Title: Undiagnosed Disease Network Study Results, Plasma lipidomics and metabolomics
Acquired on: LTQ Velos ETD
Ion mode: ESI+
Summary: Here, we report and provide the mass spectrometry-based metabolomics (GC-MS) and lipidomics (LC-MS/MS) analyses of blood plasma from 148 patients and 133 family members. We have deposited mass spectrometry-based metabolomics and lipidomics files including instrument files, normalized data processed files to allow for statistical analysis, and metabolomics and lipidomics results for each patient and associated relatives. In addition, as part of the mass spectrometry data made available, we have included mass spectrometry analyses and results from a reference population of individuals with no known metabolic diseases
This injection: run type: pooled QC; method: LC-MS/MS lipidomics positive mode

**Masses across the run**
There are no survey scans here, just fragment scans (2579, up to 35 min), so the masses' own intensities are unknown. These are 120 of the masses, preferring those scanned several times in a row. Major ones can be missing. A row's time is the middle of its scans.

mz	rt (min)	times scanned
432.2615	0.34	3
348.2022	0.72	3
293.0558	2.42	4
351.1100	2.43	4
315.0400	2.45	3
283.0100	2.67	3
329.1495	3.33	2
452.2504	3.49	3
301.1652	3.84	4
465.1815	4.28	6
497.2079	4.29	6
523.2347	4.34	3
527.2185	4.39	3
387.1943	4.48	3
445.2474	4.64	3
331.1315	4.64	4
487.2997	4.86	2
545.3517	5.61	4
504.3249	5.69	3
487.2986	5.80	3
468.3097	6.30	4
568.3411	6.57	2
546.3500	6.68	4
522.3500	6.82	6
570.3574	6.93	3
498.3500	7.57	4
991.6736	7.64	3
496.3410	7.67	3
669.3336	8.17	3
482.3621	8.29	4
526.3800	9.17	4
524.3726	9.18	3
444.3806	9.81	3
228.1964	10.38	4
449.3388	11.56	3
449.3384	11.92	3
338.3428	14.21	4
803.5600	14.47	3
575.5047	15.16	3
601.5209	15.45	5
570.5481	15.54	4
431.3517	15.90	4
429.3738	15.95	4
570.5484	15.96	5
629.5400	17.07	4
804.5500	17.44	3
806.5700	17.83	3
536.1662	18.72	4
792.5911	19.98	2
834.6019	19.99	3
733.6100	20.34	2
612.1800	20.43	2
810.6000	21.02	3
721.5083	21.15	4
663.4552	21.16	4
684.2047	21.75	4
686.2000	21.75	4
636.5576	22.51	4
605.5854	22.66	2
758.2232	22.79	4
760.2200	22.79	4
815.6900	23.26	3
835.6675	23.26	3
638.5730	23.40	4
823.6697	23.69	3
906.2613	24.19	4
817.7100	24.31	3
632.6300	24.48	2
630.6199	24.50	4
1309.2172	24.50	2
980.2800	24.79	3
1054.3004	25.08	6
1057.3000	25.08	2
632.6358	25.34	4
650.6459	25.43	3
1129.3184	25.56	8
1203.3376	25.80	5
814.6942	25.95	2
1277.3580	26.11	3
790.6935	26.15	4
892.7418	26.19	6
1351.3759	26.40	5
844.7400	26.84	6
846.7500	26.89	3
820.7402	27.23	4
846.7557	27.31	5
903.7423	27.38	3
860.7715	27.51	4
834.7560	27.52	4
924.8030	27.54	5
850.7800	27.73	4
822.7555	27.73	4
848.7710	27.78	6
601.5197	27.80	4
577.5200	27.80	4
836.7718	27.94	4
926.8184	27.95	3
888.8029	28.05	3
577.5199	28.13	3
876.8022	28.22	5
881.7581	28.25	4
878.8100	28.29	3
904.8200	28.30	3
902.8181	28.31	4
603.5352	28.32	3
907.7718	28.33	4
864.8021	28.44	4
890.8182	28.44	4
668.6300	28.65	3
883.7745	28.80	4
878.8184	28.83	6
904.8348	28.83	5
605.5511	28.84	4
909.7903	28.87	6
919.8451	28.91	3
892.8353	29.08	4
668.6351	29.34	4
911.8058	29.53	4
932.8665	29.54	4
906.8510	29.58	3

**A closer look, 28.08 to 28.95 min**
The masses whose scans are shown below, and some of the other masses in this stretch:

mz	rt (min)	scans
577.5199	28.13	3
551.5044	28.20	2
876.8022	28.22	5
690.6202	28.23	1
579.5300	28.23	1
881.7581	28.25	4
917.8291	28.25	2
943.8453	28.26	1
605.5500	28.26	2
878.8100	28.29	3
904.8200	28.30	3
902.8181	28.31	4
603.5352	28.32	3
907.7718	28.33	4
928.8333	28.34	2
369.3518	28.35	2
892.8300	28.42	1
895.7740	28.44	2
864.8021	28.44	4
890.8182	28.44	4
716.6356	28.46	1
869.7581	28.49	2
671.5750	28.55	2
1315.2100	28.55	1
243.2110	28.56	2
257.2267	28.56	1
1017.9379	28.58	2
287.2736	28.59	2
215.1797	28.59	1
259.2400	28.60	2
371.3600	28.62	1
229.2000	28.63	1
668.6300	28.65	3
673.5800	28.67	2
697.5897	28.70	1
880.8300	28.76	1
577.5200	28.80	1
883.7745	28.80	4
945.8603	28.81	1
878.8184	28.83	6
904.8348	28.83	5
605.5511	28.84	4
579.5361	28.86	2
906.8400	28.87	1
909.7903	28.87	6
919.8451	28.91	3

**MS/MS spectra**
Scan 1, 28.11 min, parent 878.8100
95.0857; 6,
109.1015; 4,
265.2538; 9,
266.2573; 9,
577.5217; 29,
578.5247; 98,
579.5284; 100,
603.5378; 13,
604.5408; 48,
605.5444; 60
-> The ion is C55H106NO6+. What was isolated is the M+2 isotope of that ion.

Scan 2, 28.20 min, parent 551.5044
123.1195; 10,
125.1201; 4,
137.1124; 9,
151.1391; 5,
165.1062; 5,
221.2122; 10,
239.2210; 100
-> The ion is C35H67O4+. A better scan would help confirm this.

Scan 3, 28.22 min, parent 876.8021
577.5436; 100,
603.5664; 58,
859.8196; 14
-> The ion is C55H106NO6+. A better scan would help confirm this. Confidence 0.98.

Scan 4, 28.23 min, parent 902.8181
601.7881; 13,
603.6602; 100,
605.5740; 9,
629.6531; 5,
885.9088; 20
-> The ion is C57H108NO6+. A better scan would help confirm this.

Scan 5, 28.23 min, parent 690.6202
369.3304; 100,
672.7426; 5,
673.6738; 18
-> Best ion formula, uncertain: C47H80NO2+. A better scan would help confirm this. Much of the strong signal is not assigned to this ion.

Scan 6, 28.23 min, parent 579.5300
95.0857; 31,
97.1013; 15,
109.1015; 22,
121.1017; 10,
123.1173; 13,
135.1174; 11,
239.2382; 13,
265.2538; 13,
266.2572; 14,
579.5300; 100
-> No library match. No confident formula. Fragments with one fitting formula: 135.1174 C10H15+, 123.1173 C9H15+, 109.1015 C8H13+, 97.1013 C7H13+, 95.0857 C7H11+.

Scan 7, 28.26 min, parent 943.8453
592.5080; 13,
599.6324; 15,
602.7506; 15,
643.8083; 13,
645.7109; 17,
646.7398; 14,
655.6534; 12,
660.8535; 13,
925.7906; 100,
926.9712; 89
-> Best ion formula, uncertain: C59H111N2O6+. This ion alone may not settle the call.

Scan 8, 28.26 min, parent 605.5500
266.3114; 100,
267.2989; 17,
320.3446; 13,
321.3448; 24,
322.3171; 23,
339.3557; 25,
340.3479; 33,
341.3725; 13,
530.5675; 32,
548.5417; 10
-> The ion is C39H73O4+. A better scan would help confirm this.

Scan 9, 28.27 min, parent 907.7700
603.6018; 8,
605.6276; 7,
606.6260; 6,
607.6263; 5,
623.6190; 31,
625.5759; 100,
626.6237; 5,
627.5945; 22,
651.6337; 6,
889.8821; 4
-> C57H104NaO6+; most likely C57H104O6 as [M+Na]+. No structure assigned. Confidence 0.91. Likely class: Glycerolipids. A better scan would help confirm this.

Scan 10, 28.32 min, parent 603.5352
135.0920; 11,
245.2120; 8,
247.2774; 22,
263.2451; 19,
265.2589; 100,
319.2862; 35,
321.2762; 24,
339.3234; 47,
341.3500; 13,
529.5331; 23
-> Best ion formula, uncertain: C39H71O4+. A better scan would help confirm this.

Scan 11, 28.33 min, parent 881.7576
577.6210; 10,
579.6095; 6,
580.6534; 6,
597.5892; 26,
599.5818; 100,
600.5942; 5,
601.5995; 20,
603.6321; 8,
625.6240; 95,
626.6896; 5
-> The ion is C55H102NaO6+. A better scan would help confirm this.

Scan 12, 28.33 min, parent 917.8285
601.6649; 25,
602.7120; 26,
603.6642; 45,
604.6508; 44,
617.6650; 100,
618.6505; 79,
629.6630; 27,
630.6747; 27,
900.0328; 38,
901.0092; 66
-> Best ion formula, uncertain: C57H109N2O6+. This ion alone may not settle the call.

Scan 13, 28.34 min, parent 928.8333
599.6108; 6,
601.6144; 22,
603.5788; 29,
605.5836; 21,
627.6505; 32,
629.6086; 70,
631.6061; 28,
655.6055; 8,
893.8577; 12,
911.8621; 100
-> The ion is C59H110NO6+. A better scan would help confirm this.

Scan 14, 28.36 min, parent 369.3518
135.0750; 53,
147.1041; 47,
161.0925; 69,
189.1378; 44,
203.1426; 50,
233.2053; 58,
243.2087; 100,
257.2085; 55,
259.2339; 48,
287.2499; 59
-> Best ion formula, uncertain: C27H45+. A better scan would help confirm this. Much of the strong signal is not assigned to this ion.

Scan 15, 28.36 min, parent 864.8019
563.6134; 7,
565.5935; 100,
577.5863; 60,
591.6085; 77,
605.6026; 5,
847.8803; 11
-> C54H106NO6+; most likely C54H102O6 as [M+NH4]+. No structure assigned. Confidence 0.92. Likely class: Glycerolipids. A better scan would help confirm this.

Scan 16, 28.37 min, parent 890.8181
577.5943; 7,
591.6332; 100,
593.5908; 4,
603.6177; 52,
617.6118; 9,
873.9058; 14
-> Best ion formula, uncertain: C56H108NO6+. A better scan would help confirm this. Confidence 0.73.

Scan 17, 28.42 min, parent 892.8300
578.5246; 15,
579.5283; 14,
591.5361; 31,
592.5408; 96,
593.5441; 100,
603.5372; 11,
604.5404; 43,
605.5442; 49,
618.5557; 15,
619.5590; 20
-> The ion is C56H110NO6+. A better scan would help confirm this.

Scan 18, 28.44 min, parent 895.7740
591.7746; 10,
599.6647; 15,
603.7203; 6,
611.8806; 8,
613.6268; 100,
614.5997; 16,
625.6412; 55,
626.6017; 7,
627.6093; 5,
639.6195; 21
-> C56H104NaO6+; most likely C56H104O6 as [M+Na]+. No structure assigned. A better scan would help confirm this. Confidence 0.92.

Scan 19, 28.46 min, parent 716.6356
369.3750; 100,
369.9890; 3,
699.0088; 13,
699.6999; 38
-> Probably CE 22:5, C49H78O2, as [M+NH4]+. A better scan would help confirm this. Confidence 0.74.

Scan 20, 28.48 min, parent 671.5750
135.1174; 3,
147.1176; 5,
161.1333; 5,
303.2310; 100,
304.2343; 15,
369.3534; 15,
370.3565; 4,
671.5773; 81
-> Tentatively the lipid CE 18:2 (C45H76O2, [M+Na]+). Confidence 0.57.

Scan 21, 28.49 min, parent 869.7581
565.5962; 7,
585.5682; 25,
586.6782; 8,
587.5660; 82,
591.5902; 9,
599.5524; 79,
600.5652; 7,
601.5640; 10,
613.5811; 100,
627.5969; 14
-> Appears at about the same time as scan 15, and the two masses fit one molecule, C54H102O6, as [M+NH4]+ there and [M+Na]+ here. So this ion is probably C54H102NaO6+.

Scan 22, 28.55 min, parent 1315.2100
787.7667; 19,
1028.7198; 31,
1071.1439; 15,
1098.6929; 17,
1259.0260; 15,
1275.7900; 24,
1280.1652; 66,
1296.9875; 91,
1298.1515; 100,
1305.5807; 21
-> Best ion formula, uncertain: C90H156NO4+. This ion alone may not settle the call.

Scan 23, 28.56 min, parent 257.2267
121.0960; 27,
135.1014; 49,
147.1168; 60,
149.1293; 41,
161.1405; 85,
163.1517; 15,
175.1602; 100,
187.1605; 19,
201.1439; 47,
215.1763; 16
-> The ion is C19H29+. A better scan would help confirm this. Much of the strong signal is not assigned to this ion.

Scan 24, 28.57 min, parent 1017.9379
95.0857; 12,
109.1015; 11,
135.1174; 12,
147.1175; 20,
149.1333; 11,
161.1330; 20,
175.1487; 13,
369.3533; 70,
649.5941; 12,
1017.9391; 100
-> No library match. No confident formula. Fragments with one fitting formula: 161.1330 C12H17+, 149.1333 C11H17+, 147.1175 C11H15+, 135.1174 C10H15+, 95.0857 C7H11+.

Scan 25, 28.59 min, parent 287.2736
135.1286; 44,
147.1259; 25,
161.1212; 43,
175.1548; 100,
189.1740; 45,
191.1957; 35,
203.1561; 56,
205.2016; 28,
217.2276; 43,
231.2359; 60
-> The ion is C21H35+. A better scan would help confirm this. Much of the strong signal is not assigned to this ion.

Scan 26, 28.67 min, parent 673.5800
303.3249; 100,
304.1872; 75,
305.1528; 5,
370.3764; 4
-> Best ion formula, uncertain: C45H76NaO2+. What was isolated is the M+2 isotope of that ion.

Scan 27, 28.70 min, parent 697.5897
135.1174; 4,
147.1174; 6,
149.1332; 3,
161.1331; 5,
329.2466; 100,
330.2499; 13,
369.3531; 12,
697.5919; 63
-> C47H78NaO2+; most likely C47H78O2 as [M+Na]+. No structure assigned. Confidence 0.94. Likely class: Steroids and steroid derivatives.

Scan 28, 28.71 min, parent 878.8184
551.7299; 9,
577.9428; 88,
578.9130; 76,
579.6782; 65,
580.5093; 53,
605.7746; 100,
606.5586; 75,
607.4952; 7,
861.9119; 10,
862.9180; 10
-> Best ion formula, uncertain: C55H108NO6+.

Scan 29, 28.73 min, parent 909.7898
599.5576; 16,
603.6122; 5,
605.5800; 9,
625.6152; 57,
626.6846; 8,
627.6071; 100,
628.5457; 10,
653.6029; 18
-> C57H106NaO6+; most likely C57H106O6 as [M+Na]+. No structure assigned. Confidence 0.92. Likely class: Glycerolipids. A better scan would help confirm this.

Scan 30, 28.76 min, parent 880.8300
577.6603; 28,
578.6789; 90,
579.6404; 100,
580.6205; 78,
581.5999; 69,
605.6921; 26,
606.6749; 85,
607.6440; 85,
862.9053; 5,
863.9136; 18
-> Best ion formula, uncertain: C55H110NO6+. A better scan would help confirm this.

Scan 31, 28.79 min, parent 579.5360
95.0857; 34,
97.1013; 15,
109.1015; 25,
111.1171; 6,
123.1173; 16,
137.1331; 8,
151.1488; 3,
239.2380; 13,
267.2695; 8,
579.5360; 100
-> Best ion formula, uncertain: C37H71O4+.

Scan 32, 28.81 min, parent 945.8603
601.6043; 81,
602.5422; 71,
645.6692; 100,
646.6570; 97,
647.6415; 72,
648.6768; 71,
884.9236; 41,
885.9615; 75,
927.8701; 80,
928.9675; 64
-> Best ion formula, uncertain: C59H113N2O6+. This ion alone may not settle the call.

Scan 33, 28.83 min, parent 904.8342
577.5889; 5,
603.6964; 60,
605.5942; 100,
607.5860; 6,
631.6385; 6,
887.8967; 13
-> Elutes with scan 29, and the two masses fit one molecule, C57H106O6, as [M+Na]+ there and [M+NH4]+ here. So this ion is probably C57H110NO6+.

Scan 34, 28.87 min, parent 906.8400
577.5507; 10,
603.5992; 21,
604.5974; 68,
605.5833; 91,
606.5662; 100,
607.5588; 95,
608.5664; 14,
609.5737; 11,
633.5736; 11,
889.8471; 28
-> Best ion formula, uncertain: C57H110NO6+. What was isolated is the M+2 isotope of that ion.

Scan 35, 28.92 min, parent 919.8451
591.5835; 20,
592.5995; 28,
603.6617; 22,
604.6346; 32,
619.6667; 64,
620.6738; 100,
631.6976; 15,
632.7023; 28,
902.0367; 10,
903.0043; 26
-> Best ion formula, uncertain: C57H111N2O6+. This ion alone may not settle the call. Confidence 0.64.

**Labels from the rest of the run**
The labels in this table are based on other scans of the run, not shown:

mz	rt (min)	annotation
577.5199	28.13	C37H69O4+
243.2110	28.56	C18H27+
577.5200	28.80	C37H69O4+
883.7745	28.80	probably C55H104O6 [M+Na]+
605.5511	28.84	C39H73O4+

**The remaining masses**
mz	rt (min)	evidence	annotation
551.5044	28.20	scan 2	probably C35H67O4+
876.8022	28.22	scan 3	probably C55H106NO6+
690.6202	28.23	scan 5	tentatively C47H80NO2+ (the spectrum may be mixed)
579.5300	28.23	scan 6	unlabelled
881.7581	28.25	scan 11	probably C55H102NaO6+
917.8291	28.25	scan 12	tentatively C57H109N2O6+
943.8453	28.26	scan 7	tentatively C59H111N2O6+
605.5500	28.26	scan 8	probably C39H73O4+
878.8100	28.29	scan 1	perhaps an isotope peak of C55H106NO6+
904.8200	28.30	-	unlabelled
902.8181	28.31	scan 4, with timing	probably [M+NH4]+ of the molecule that gives 907.7718 (C57H104O6)
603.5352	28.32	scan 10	tentatively C39H71O4+
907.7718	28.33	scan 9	probably C57H104O6 [M+Na]+
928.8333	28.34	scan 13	probably C59H110NO6+
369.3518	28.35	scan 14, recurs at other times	tentatively C27H45+ (the spectrum may be mixed) (perhaps background, or a peak's tail)
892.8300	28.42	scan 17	probably C56H110NO6+
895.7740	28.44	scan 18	probably C56H104O6 [M+Na]+
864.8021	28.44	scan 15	probably C54H102O6 [M+NH4]+
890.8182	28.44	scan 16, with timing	probably [M+NH4]+ of the molecule that gives 895.7740 (C56H104O6)
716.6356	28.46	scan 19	likely CE 22:5, C49H78O2 [M+NH4]+
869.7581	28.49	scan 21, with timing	probably [M+Na]+ of the molecule that gives 864.8021 (C54H102O6)
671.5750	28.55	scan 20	tentatively CE 18:2, C45H76O2 [M+Na]+
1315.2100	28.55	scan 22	tentatively C90H156NO4+
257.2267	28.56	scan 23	probably C19H29+ (the spectrum may be mixed)
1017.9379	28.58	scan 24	unlabelled
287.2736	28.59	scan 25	probably C21H35+ (the spectrum may be mixed)
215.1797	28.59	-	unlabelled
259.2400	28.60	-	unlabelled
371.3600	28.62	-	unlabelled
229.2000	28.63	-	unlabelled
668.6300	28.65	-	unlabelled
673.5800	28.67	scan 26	perhaps an isotope peak of C45H76NaO2+
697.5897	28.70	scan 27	probably C47H78O2 [M+Na]+
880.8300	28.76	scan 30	tentatively C55H110NO6+
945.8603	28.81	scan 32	tentatively C59H113N2O6+
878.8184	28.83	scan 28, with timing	probably [M+NH4]+ of the molecule that gives 883.7745 (C55H104O6)
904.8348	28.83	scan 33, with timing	probably [M+NH4]+ of the molecule that gives 909.7903 (C57H106O6)
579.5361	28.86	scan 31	tentatively C37H71O4+
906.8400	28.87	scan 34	perhaps an isotope peak of C57H110NO6+
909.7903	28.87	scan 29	probably C57H106O6 [M+Na]+
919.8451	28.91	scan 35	tentatively C57H111N2O6+

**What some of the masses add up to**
- At 28.33 min, 2 masses probably come from one molecule, C57H104O6: 907.7718 [M+Na]+ and 902.8181 [M+NH4]+.
- At 28.44 min, 2 masses probably come from one molecule, C56H104O6: 895.7740 [M+Na]+ and 890.8182 [M+NH4]+.
- At 28.44 min, 2 masses probably come from one molecule, C54H102O6: 864.8021 [M+NH4]+ and 869.7581 [M+Na]+.
- At 28.80 min, 2 masses probably come from one molecule, C55H104O6: 883.7745 [M+Na]+ and 878.8184 [M+NH4]+.
- At 28.87 min, 2 masses probably come from one molecule, C57H106O6: 909.7903 [M+Na]+ and 904.8348 [M+NH4]+.